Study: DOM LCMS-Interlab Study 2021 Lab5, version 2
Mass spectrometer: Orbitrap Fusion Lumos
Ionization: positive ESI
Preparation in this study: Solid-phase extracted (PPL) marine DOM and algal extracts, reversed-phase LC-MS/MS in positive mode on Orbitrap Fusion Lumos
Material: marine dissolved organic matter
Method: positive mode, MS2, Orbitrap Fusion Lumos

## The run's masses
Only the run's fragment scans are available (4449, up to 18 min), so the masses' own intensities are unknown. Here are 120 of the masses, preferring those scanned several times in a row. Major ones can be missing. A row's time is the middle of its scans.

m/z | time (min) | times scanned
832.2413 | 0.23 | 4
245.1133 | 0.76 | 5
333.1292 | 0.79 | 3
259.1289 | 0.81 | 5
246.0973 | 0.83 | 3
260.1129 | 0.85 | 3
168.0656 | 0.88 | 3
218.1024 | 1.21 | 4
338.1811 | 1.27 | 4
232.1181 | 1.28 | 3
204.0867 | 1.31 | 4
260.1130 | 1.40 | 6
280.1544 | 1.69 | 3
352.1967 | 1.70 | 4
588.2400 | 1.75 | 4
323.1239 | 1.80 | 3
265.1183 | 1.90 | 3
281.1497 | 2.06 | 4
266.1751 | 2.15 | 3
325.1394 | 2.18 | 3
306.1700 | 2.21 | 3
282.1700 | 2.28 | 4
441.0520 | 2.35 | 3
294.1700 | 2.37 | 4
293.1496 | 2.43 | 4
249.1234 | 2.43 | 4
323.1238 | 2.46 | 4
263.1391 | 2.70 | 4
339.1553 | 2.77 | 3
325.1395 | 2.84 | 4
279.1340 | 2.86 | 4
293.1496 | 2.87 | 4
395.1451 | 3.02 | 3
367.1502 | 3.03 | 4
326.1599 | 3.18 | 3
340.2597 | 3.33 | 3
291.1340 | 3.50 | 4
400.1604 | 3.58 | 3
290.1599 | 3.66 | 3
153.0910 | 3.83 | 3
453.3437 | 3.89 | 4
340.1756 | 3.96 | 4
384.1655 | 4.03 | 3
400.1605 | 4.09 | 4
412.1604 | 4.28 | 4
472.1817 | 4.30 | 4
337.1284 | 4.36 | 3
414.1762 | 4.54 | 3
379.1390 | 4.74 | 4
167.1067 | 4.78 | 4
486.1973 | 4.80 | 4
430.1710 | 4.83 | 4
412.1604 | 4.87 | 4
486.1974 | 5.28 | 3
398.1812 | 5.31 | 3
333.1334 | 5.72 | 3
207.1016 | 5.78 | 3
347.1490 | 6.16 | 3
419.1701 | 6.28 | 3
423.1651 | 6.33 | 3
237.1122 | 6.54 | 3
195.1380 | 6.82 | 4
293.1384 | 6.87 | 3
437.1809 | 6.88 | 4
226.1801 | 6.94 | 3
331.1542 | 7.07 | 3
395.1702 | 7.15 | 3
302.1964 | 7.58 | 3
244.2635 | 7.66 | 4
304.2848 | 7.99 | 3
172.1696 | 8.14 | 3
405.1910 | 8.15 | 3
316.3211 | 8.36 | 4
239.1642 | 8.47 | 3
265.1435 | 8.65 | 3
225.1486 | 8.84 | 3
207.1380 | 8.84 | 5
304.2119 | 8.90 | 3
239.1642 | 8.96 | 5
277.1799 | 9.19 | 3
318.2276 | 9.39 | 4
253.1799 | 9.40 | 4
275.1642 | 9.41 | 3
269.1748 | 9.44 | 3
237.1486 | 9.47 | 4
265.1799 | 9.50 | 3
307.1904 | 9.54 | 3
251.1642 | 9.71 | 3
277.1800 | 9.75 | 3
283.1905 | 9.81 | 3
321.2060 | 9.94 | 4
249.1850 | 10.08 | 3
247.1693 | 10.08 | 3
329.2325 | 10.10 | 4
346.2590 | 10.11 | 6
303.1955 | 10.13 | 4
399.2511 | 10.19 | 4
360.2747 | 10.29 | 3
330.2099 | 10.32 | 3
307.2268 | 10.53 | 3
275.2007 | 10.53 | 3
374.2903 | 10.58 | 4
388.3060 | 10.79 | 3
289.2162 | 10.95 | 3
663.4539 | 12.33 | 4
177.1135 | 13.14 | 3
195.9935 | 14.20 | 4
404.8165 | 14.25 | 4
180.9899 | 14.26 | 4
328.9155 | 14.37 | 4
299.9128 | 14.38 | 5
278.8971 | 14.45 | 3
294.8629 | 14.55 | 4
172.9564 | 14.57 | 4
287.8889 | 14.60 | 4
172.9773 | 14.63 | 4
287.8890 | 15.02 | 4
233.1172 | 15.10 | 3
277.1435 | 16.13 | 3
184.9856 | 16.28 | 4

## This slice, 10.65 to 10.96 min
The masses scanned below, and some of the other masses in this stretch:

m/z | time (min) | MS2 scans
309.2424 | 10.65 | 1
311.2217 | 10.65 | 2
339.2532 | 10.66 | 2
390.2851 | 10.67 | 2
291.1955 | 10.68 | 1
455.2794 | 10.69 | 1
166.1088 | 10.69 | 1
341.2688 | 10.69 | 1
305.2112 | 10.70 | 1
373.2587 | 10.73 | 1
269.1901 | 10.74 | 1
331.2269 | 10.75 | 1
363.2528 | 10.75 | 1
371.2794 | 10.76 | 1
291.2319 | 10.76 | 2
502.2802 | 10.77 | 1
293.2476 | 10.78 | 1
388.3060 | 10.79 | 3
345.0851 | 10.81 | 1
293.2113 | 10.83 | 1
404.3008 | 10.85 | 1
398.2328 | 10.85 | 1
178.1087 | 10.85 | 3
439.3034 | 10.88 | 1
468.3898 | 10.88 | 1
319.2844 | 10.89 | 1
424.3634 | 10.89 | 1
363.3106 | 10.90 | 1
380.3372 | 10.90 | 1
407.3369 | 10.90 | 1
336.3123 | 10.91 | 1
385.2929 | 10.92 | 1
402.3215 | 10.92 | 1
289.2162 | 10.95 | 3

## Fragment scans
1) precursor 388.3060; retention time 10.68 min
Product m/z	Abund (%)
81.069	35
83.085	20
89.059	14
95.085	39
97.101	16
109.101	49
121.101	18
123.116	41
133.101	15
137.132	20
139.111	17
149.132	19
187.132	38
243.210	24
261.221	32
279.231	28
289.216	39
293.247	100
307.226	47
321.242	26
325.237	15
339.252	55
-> Composition C21H42NO5+; not identified further. Estimated probability 1.00.
Fragment ions:
  m/z 81.069 C6H9+
  m/z 83.085 C6H11+
  m/z 95.085 C7H11+
  m/z 97.101 C7H13+
  m/z 109.101 C8H13+
  m/z 121.101 C9H13+
  m/z 123.116 C9H15+
  m/z 133.101 C10H13+
  m/z 137.132 C10H17+
  m/z 139.111 C9H15O+
  m/z 149.132 C11H17+
  m/z 187.132 C10H19O3+
  m/z 243.210 C18H27+
  m/z 261.221 C18H29O+
  m/z 279.231 C18H31O2+
  m/z 289.216 C19H29O2+
  m/z 293.247 C19H33O2+
  m/z 307.226 C19H31O3+
  m/z 321.242 C20H33O3+
  m/z 325.237 C19H33O4+
  m/z 339.252 C20H35O4+

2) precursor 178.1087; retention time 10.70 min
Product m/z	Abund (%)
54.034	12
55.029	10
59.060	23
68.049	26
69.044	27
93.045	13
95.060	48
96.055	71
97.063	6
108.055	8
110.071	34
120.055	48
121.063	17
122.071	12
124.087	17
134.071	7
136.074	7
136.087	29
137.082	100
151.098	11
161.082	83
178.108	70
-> Composition C8H12N5+; not identified further. Estimated probability 1.00.
Fragment ions:
  m/z 54.034 C3H4N+
  m/z 55.029 C2H3N2+
  m/z 59.060 C2H7N2+
  m/z 68.049 C4H6N+
  m/z 69.044 C3H5N2+
  m/z 93.045 C5H5N2+ (C3H7N3 lost)
  m/z 95.060 C5H7N2+ (C3H5N3 lost)
  m/z 96.055 C4H6N3+ (C4H6N2 lost)
  m/z 108.055 C5H6N3+ (C3H6N2 lost)
  m/z 110.071 C5H8N3+ (C3H4N2 lost)
  m/z 120.055 C6H6N3+ (C2H6N2 lost)
  m/z 121.063 C6H7N3+•
  m/z 122.071 C6H8N3+ (C2H4N2 lost)
  m/z 124.087 C6H10N3+ (C2H2N2 lost)
  m/z 134.071 C7H8N3+ (CH4N2 lost)
  m/z 136.087 C7H10N3+ (CH2N2 lost)
  m/z 137.082 C6H9N4+ (C2H3N lost)
  m/z 151.098 C7H11N4+ (HCN lost)
  m/z 161.082 C8H9N4+ (NH3 lost)
  m/z 178.108 C8H12N5+ (precursor)

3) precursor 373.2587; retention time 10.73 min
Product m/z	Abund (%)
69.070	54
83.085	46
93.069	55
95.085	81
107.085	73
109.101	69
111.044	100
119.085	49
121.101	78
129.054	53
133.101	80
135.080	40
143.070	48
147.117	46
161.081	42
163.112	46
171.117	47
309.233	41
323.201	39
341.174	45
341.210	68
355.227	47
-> Composition C20H37O6+; not identified further. Another ion of the same compound would help confirm this. Estimated probability 0.96.
Fragment ions:
  m/z 69.070 C5H9+
  m/z 83.085 C6H11+
  m/z 93.069 C7H9+
  m/z 95.085 C7H11+
  m/z 107.085 C8H11+
  m/z 109.101 C8H13+
  m/z 111.044 C6H7O2+
  m/z 119.085 C9H11+
  m/z 121.101 C9H13+
  m/z 129.054 C6H9O3+
  m/z 133.101 C10H13+
  m/z 135.080 C9H11O+
  m/z 143.070 C7H11O3+
  m/z 147.117 C11H15+
  m/z 161.081 C7H13O4+
  m/z 163.112 C11H15O+
  m/z 171.117 C13H15+

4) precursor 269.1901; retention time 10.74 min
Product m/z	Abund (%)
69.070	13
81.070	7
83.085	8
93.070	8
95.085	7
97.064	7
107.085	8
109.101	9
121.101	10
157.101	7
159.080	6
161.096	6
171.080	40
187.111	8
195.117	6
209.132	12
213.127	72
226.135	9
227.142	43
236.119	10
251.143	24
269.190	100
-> Composition C19H25O+; not identified further. Estimated probability 1.00.
Fragment ions:
  m/z 69.070 C5H9+
  m/z 81.070 C6H9+
  m/z 83.085 C6H11+
  m/z 93.070 C7H9+
  m/z 95.085 C7H11+
  m/z 97.064 C6H9O+
  m/z 107.085 C8H11+
  m/z 109.101 C8H13+
  m/z 121.101 C9H13+
  m/z 157.101 C12H13+
  m/z 159.080 C11H11O+
  m/z 161.096 C11H13O+
  m/z 171.080 C12H11O+ (C7H14 lost)
  m/z 187.111 C13H15O+ (C6H10 lost)
  m/z 195.117 C15H15+ (C4H10O lost)
  m/z 209.132 C16H17+ (C3H8O lost)
  m/z 213.127 C15H17O+ (C4H8 lost)
  m/z 226.135 C16H18O+•
  m/z 227.142 C16H19O+ (C3H6 lost)
  m/z 269.190 C19H25O+ (precursor)

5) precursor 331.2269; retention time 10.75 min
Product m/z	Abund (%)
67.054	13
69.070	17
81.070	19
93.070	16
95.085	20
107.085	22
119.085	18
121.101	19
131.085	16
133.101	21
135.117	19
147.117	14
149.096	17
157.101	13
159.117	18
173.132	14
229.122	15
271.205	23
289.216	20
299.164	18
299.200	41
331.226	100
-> Composition C21H31O3+; not identified further. Estimated probability 1.00.
Fragment ions:
  m/z 67.054 C5H7+
  m/z 69.070 C5H9+
  m/z 81.070 C6H9+
  m/z 93.070 C7H9+
  m/z 95.085 C7H11+
  m/z 107.085 C8H11+
  m/z 119.085 C9H11+
  m/z 121.101 C9H13+
  m/z 131.085 C10H11+
  m/z 133.101 C10H13+
  m/z 135.117 C10H15+
  m/z 147.117 C11H15+
  m/z 149.096 C10H13O+
  m/z 157.101 C12H13+
  m/z 159.117 C12H15+
  m/z 173.132 C13H17+
  m/z 229.122 C15H17O2+
  m/z 271.205 C19H27O+ (C2H4O2 lost)
  m/z 289.216 C19H29O2+ (C2H2O lost)
  m/z 299.200 C20H27O2+ (CH4O lost)
  m/z 331.226 C21H31O3+ (precursor)

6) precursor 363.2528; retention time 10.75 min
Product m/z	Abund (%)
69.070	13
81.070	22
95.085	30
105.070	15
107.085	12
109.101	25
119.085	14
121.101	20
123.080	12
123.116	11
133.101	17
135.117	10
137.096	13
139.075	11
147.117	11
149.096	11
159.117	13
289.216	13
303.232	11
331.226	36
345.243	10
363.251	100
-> Composition C22H35O4+; not identified further. Estimated probability 1.00.
Fragment ions:
  m/z 69.070 C5H9+
  m/z 81.070 C6H9+
  m/z 95.085 C7H11+
  m/z 105.070 C8H9+
  m/z 107.085 C8H11+
  m/z 109.101 C8H13+
  m/z 119.085 C9H11+
  m/z 121.101 C9H13+
  m/z 123.080 C8H11O+
  m/z 123.116 C9H15+
  m/z 133.101 C10H13+
  m/z 135.117 C10H15+
  m/z 137.096 C9H13O+
  m/z 139.075 C8H11O2+
  m/z 147.117 C11H15+
  m/z 149.096 C10H13O+
  m/z 159.117 C12H15+
  m/z 289.216 C19H29O2+ (C3H6O2 lost)
  m/z 303.232 C20H31O2+ (C2H4O2 lost)
  m/z 331.226 C21H31O3+ (CH4O lost)
  m/z 345.243 C22H33O3+ (H2O lost)
  m/z 363.251 C22H35O4+ (precursor)

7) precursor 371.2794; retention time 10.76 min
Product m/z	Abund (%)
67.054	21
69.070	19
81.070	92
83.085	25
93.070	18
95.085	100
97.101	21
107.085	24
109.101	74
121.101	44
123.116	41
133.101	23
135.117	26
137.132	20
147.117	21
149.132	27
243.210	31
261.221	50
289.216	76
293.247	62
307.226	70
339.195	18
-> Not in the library, but it fragments like MG 18:3 offset by +18.0106 = +H2O. (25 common, 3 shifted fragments) That gives C21H39O5+. The formula is firmer than the structure.
Fragment ions:
  m/z 67.054 C5H7+
  m/z 69.070 C5H9+
  m/z 81.070 C6H9+
  m/z 83.085 C6H11+
  m/z 93.070 C7H9+
  m/z 95.085 C7H11+
  m/z 97.101 C7H13+
  m/z 107.085 C8H11+
  m/z 109.101 C8H13+
  m/z 121.101 C9H13+
  m/z 123.116 C9H15+
  m/z 133.101 C10H13+
  m/z 135.117 C10H15+
  m/z 137.132 C10H17+
  m/z 147.117 C11H15+
  m/z 149.132 C11H17+
  m/z 243.210 C18H27+
  m/z 261.221 C18H29O+

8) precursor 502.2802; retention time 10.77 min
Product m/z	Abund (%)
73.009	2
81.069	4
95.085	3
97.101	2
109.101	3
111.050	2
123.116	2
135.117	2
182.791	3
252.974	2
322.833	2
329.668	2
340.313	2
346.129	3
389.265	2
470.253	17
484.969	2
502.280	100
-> C28H40NO7+; most likely C28H39NO7 as [M+H]+. No structure assigned. This scan alone may not settle the call. Estimated probability 0.76.
Fragment ions:
  m/z 81.069 C6H9+
  m/z 95.085 C7H11+
  m/z 97.101 C7H13+
  m/z 109.101 C8H13+
  m/z 123.116 C9H15+
  m/z 135.117 C10H15+
  m/z 470.253 C27H36NO6+ (CH4O lost)
  m/z 502.280 C28H40NO7+ (precursor)

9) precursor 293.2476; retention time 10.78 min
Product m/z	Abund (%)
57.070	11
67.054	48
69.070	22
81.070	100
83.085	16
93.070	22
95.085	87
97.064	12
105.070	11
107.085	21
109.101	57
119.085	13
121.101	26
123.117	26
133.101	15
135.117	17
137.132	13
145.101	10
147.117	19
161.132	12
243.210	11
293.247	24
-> Composition C19H33O2+; not identified further. Estimated probability 1.00. Class: Fatty Acyls.
Fragment ions:
  m/z 57.070 C4H9+
  m/z 67.054 C5H7+
  m/z 69.070 C5H9+
  m/z 81.070 C6H9+
  m/z 83.085 C6H11+
  m/z 93.070 C7H9+
  m/z 95.085 C7H11+
  m/z 97.064 C6H9O+
  m/z 105.070 C8H9+
  m/z 107.085 C8H11+
  m/z 109.101 C8H13+
  m/z 119.085 C9H11+
  m/z 121.101 C9H13+
  m/z 123.117 C9H15+
  m/z 133.101 C10H13+
  m/z 135.117 C10H15+
  m/z 137.132 C10H17+
  m/z 145.101 C11H13+
  m/z 147.117 C11H15+
  m/z 161.132 C12H17+
  m/z 243.210 C18H27+
  m/z 293.247 C19H33O2+ (precursor)

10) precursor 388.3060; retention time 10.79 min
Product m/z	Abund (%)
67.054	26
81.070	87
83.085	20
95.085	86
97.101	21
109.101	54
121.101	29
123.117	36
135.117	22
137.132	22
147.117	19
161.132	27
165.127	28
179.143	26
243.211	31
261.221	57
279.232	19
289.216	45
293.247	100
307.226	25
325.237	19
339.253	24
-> Composition C21H42NO5+; not identified further. Estimated probability 1.00.
Fragment ions:
  m/z 67.054 C5H7+
  m/z 81.070 C6H9+
  m/z 83.085 C6H11+
  m/z 95.085 C7H11+
  m/z 97.101 C7H13+
  m/z 109.101 C8H13+
  m/z 121.101 C9H13+
  m/z 123.117 C9H15+
  m/z 135.117 C10H15+
  m/z 137.132 C10H17+
  m/z 147.117 C11H15+
  m/z 161.132 C12H17+
  m/z 165.127 C11H17O+
  m/z 179.143 C12H19O+
  m/z 243.211 C18H27+
  m/z 261.221 C18H29O+
  m/z 279.232 C18H31O2+
  m/z 289.216 C19H29O2+
  m/z 293.247 C19H33O2+
  m/z 307.226 C19H31O3+
  m/z 325.237 C19H33O4+
  m/z 339.253 C20H35O4+

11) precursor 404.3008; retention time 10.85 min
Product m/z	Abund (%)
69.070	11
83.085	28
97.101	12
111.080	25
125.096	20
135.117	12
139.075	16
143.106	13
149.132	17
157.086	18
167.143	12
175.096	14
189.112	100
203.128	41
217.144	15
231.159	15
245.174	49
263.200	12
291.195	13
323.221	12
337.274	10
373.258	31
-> C21H42NO6+; most likely C21H38O6 as [M+NH4]+. No structure assigned. Estimated probability 0.90.
Fragment ions:
  m/z 69.070 C5H9+
  m/z 83.085 C6H11+
  m/z 97.101 C7H13+
  m/z 111.080 C7H11O+
  m/z 125.096 C8H13O+
  m/z 135.117 C10H15+
  m/z 139.075 C8H11O2+
  m/z 143.106 C8H15O2+
  m/z 149.132 C11H17+
  m/z 157.086 C8H13O3+
  m/z 167.143 C11H19O+
  m/z 175.096 C8H15O4+
  m/z 189.112 C9H17O4+
  m/z 203.128 C10H19O4+
  m/z 217.144 C11H21O4+
  m/z 231.159 C12H23O4+
  m/z 245.174 C13H25O4+
  m/z 291.195 C18H27O3+
  m/z 323.221 C19H31O4+
  m/z 373.258 C20H37O6+ (CH5N lost)

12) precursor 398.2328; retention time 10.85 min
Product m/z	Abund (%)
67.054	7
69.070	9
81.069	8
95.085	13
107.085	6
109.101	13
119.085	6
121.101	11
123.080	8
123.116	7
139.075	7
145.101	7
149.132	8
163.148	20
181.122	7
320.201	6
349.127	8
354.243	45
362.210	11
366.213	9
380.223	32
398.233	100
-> Composition C24H32NO4+; not identified further. Estimated probability 0.92.
Chance of each structure for C24H31NO4 [M+H]+:
  CC1CCC2C(C)(C)CCCC23Oc2c(cc(C(=O)O)c4c2CNC4=O)CC13C, p=32%
  something else, p=68%
Fragment ions:
  m/z 67.054 C5H7+
  m/z 69.070 C5H9+
  m/z 81.069 C6H9+
  m/z 95.085 C7H11+
  m/z 107.085 C8H11+
  m/z 109.101 C8H13+
  m/z 119.085 C9H11+
  m/z 121.101 C9H13+
  m/z 123.080 C8H11O+
  m/z 123.116 C9H15+
  m/z 139.075 C8H11O2+
  m/z 145.101 C11H13+
  m/z 149.132 C11H17+
  m/z 163.148 C12H19+
  m/z 181.122 C11H17O2+
  m/z 354.243 C23H32NO2+ (CO2 lost)
  m/z 362.210 C24H28NO2+ (2 H2O lost)
  m/z 398.233 C24H32NO4+ (precursor)

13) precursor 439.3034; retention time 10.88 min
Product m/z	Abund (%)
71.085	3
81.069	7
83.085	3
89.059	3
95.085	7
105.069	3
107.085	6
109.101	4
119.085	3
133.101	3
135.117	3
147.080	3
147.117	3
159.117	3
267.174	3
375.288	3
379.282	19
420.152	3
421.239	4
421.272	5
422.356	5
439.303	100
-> Precursor loses C2H4O2 to 379.282. Small ions: 159.117 C12H15+, 147.117 C11H15+, 135.117 C10H15+, 133.101 C10H13+, 119.085 C9H11+, 109.101 C8H13+, 107.085 C8H11+, 95.085 C7H11+, 89.059 C4H9O2+, 83.085 C6H11+, 81.069 C6H9+, 71.085 C5H11+.

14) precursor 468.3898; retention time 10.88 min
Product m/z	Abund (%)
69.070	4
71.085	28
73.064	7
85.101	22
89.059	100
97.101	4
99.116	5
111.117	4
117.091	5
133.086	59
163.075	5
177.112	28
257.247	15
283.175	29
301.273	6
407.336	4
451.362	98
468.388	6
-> Tentatively Hexaethylene glycol monododecyl ether, CCCCCCCCCCCCOCCOCCOCCOCCOCCOCCO or a related isomer (C24H50O7, [M+NH4]+). Estimated probability 0.63.
Fragment ions:
  m/z 69.070 C5H9+
  m/z 71.085 C5H11+
  m/z 73.064 C4H9O+
  m/z 85.101 C6H13+
  m/z 97.101 C7H13+
  m/z 99.116 C7H15+
  m/z 111.117 C8H15+
  m/z 117.091 C6H13O2+
  m/z 163.075 C10H11O2+
  m/z 257.247 C16H33O2+
  m/z 283.175 C12H27O7+
  m/z 407.336 C22H47O6+ (C2H7NO lost)
  m/z 451.362 C24H51O7+ (NH3 lost)
  m/z 468.388 C24H54NO7+ (precursor)

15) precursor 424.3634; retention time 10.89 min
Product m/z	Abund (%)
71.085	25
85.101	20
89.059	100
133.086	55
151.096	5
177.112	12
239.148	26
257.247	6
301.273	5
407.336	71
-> [M+NH4]+ of C22H46O6; probably Laureth-5, CCCCCCCCCCCCOCCOCCOCCOCCOCCO or a near isomer. Estimated probability 0.81.
Fragment ions:
  m/z 71.085 C5H11+
  m/z 85.101 C6H13+
  m/z 151.096 C6H15O4+
  m/z 239.148 C10H23O6+
  m/z 407.336 C22H47O6+ (NH3 lost)

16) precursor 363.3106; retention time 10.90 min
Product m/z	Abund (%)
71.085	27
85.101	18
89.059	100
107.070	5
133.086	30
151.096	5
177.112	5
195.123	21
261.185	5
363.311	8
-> Composition C20H43O5+; not identified further. Estimated probability 1.00. Class: Organooxygen compounds.
Fragment ions:
  m/z 71.085 C5H11+
  m/z 85.101 C6H13+
  m/z 107.070 C4H11O3+
  m/z 151.096 C6H15O4+
  m/z 195.123 C8H19O5+
  m/z 363.311 C20H43O5+ (precursor)

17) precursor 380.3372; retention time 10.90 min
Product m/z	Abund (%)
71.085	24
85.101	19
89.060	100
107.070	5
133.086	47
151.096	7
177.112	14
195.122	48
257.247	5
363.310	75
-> [M+NH4]+ of C20H42O5; probably 3,6,9,12-Tetraoxatetracosan-1-ol, CCCCCCCCCCCCOCCOCCOCCOCCO or a near isomer. Estimated probability 0.82. Class: Organooxygen compounds.
Fragment ions:
  m/z 71.085 C5H11+
  m/z 85.101 C6H13+
  m/z 107.070 C4H11O3+
  m/z 151.096 C6H15O4+
  m/z 195.122 C8H19O5+
  m/z 363.310 C20H43O5+ (NH3 lost)

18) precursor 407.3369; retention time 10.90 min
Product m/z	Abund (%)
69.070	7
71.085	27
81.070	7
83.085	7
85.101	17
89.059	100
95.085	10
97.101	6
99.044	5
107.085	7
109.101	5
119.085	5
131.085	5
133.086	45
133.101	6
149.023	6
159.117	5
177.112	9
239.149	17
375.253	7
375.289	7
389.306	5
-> Elutes with scan 15, and the two masses fit one molecule, C22H46O6, as [M+NH4]+ there and [M+H]+ here. Tentatively Laureth-5, CCCCCCCCCCCCOCCOCCOCCOCCOCCO or a related isomer (C22H46O6, [M+H]+). Estimated probability 0.52.
Chance of each structure for C22H46O6 [M+H]+:
  Laureth-5, CCCCCCCCCCCCOCCOCCOCCOCCOCCO, p=36%
  CCCCCCCCC(C)CCOCCOCCOCCOCCOCCO, p=6%
  something else, p=58%
Fragment ions:
  m/z 69.070 C5H9+
  m/z 71.085 C5H11+
  m/z 81.070 C6H9+
  m/z 83.085 C6H11+
  m/z 85.101 C6H13+
  m/z 95.085 C7H11+
  m/z 97.101 C7H13+
  m/z 99.044 C5H7O2+
  m/z 107.085 C8H11+
  m/z 109.101 C8H13+
  m/z 119.085 C9H11+
  m/z 131.085 C10H11+
  m/z 133.101 C10H13+
  m/z 159.117 C12H15+
  m/z 239.149 C10H23O6+

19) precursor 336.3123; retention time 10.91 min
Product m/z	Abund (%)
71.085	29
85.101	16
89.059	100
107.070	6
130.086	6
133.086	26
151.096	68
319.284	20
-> [M+NH4]+ of C18H38O4; probably Triethylene Glycol Monododecyl Ether, CCCCCCCCCCCCOCCOCCOCCO or a near isomer. Estimated probability 0.78. Class: Organooxygen compounds.
Fragment ions:
  m/z 71.085 C5H11+
  m/z 85.101 C6H13+
  m/z 107.070 C4H11O3+
  m/z 151.096 C6H15O4+
  m/z 319.284 C18H39O4+ (NH3 lost)

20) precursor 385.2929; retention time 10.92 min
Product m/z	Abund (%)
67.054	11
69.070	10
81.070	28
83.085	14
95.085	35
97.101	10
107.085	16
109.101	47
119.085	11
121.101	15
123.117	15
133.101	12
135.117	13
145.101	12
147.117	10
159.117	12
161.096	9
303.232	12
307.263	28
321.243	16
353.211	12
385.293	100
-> Appears at about the same time as scan 17, and together they fit one molecule, C20H42O5, as [M+NH4]+ there and [M+Na]+ here. [M+Na]+ of C20H42O5; probably 3,6,9,12-Tetraoxatetracosan-1-ol, CCCCCCCCCCCCOCCOCCOCCOCCO or a near isomer. Estimated probability 0.77. Class: Organooxygen compounds. Another ion of the same compound would help confirm this.
Fragment ions:
  m/z 67.054 C5H7+
  m/z 69.070 C5H9+
  m/z 81.070 C6H9+
  m/z 83.085 C6H11+
  m/z 95.085 C7H11+
  m/z 97.101 C7H13+
  m/z 107.085 C8H11+
  m/z 109.101 C8H13+
  m/z 119.085 C9H11+
  m/z 121.101 C9H13+
  m/z 123.117 C9H15+
  m/z 133.101 C10H13+
  m/z 135.117 C10H15+
  m/z 145.101 C11H13+
  m/z 147.117 C11H15+
  m/z 159.117 C12H15+
  m/z 307.263 C20H35O2+
  m/z 385.293 C20H42NaO5+ (precursor)

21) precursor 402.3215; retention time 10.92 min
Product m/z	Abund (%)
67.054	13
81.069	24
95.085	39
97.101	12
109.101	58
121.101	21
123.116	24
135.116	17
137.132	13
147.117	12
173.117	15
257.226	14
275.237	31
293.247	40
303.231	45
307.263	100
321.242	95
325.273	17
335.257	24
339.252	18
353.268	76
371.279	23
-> C22H44NO5+; most likely C22H40O5 as [M+NH4]+. No structure assigned. Estimated probability 0.97.
Fragment ions:
  m/z 67.054 C5H7+
  m/z 81.069 C6H9+
  m/z 95.085 C7H11+
  m/z 97.101 C7H13+
  m/z 109.101 C8H13+
  m/z 121.101 C9H13+
  m/z 123.116 C9H15+
  m/z 135.116 C10H15+
  m/z 137.132 C10H17+
  m/z 147.117 C11H15+
  m/z 173.117 C9H17O3+
  m/z 257.226 C19H29+
  m/z 275.237 C19H31O+
  m/z 293.247 C19H33O2+
  m/z 303.231 C20H31O2+
  m/z 307.263 C20H35O2+
  m/z 321.242 C20H33O3+
  m/z 325.273 C20H37O3+ (C2H7NO2 lost)
  m/z 335.257 C21H35O3+
  m/z 339.252 C20H35O4+
  m/z 353.268 C21H37O4+
  m/z 371.279 C21H39O5+ (CH5N lost)

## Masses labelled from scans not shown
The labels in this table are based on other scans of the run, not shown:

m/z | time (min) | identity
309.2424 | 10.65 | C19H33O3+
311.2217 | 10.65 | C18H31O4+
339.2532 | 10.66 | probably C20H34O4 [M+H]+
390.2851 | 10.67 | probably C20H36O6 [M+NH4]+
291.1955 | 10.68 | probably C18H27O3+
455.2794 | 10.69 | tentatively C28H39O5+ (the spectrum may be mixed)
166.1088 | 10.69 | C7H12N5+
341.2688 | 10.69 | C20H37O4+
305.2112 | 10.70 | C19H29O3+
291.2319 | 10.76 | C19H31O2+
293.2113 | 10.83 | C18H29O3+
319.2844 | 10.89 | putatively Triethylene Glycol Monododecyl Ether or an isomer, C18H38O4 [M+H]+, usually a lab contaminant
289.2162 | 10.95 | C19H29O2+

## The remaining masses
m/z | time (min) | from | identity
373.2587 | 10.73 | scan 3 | probably C20H37O6+
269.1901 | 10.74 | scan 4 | C19H25O+
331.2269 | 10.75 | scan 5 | C21H31O3+
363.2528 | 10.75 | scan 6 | C22H35O4+
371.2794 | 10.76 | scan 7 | C21H39O5+
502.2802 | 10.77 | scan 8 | probably C28H39NO7 [M+H]+
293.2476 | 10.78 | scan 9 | C19H33O2+
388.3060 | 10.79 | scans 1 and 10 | C21H42NO5+
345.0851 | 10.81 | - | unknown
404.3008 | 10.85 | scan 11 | probably C21H38O6 [M+NH4]+
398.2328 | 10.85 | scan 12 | C24H32NO4+
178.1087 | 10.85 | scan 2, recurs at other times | C8H12N5+ (perhaps background, or a peak's tail)
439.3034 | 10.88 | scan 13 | unknown
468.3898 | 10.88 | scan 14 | tentatively Hexaethylene glycol monododecyl ether or an isomer, C24H50O7 [M+NH4]+, usually a lab contaminant
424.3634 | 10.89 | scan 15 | likely Laureth-5 or an isomer, C22H46O6 [M+NH4]+, usually a lab contaminant
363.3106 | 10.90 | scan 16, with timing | probably [M+H]+ of the molecule that gives 380.3372 (likely 3,6,9,12-Tetraoxatetracosan-1-ol or an isomer), usually a lab contaminant
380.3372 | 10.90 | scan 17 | likely 3,6,9,12-Tetraoxatetracosan-1-ol or an isomer, C20H42O5 [M+NH4]+, usually a lab contaminant
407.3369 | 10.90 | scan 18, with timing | probably [M+H]+ of the molecule that gives 424.3634 (likely Laureth-5 or an isomer), usually a lab contaminant
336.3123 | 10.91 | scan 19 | likely Triethylene Glycol Monododecyl Ether or an isomer, C18H38O4 [M+NH4]+, usually a lab contaminant
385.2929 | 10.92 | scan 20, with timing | probably [M+Na]+ of the molecule that gives 380.3372 (likely 3,6,9,12-Tetraoxatetracosan-1-ol or an isomer), usually a lab contaminant
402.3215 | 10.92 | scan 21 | probably C22H40O5 [M+NH4]+

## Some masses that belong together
- At 10.89 min, 2 masses probably come from one molecule, likely Laureth-5 or an isomer (C22H46O6), usually a lab contaminant: 424.3634 [M+NH4]+ and 407.3369 [M+H]+.
- At 10.90 min, 3 masses probably come from one molecule, likely 3,6,9,12-Tetraoxatetracosan-1-ol or an isomer (C20H42O5), usually a lab contaminant: 380.3372 [M+NH4]+, 363.3106 [M+H]+ and 385.2929 [M+Na]+.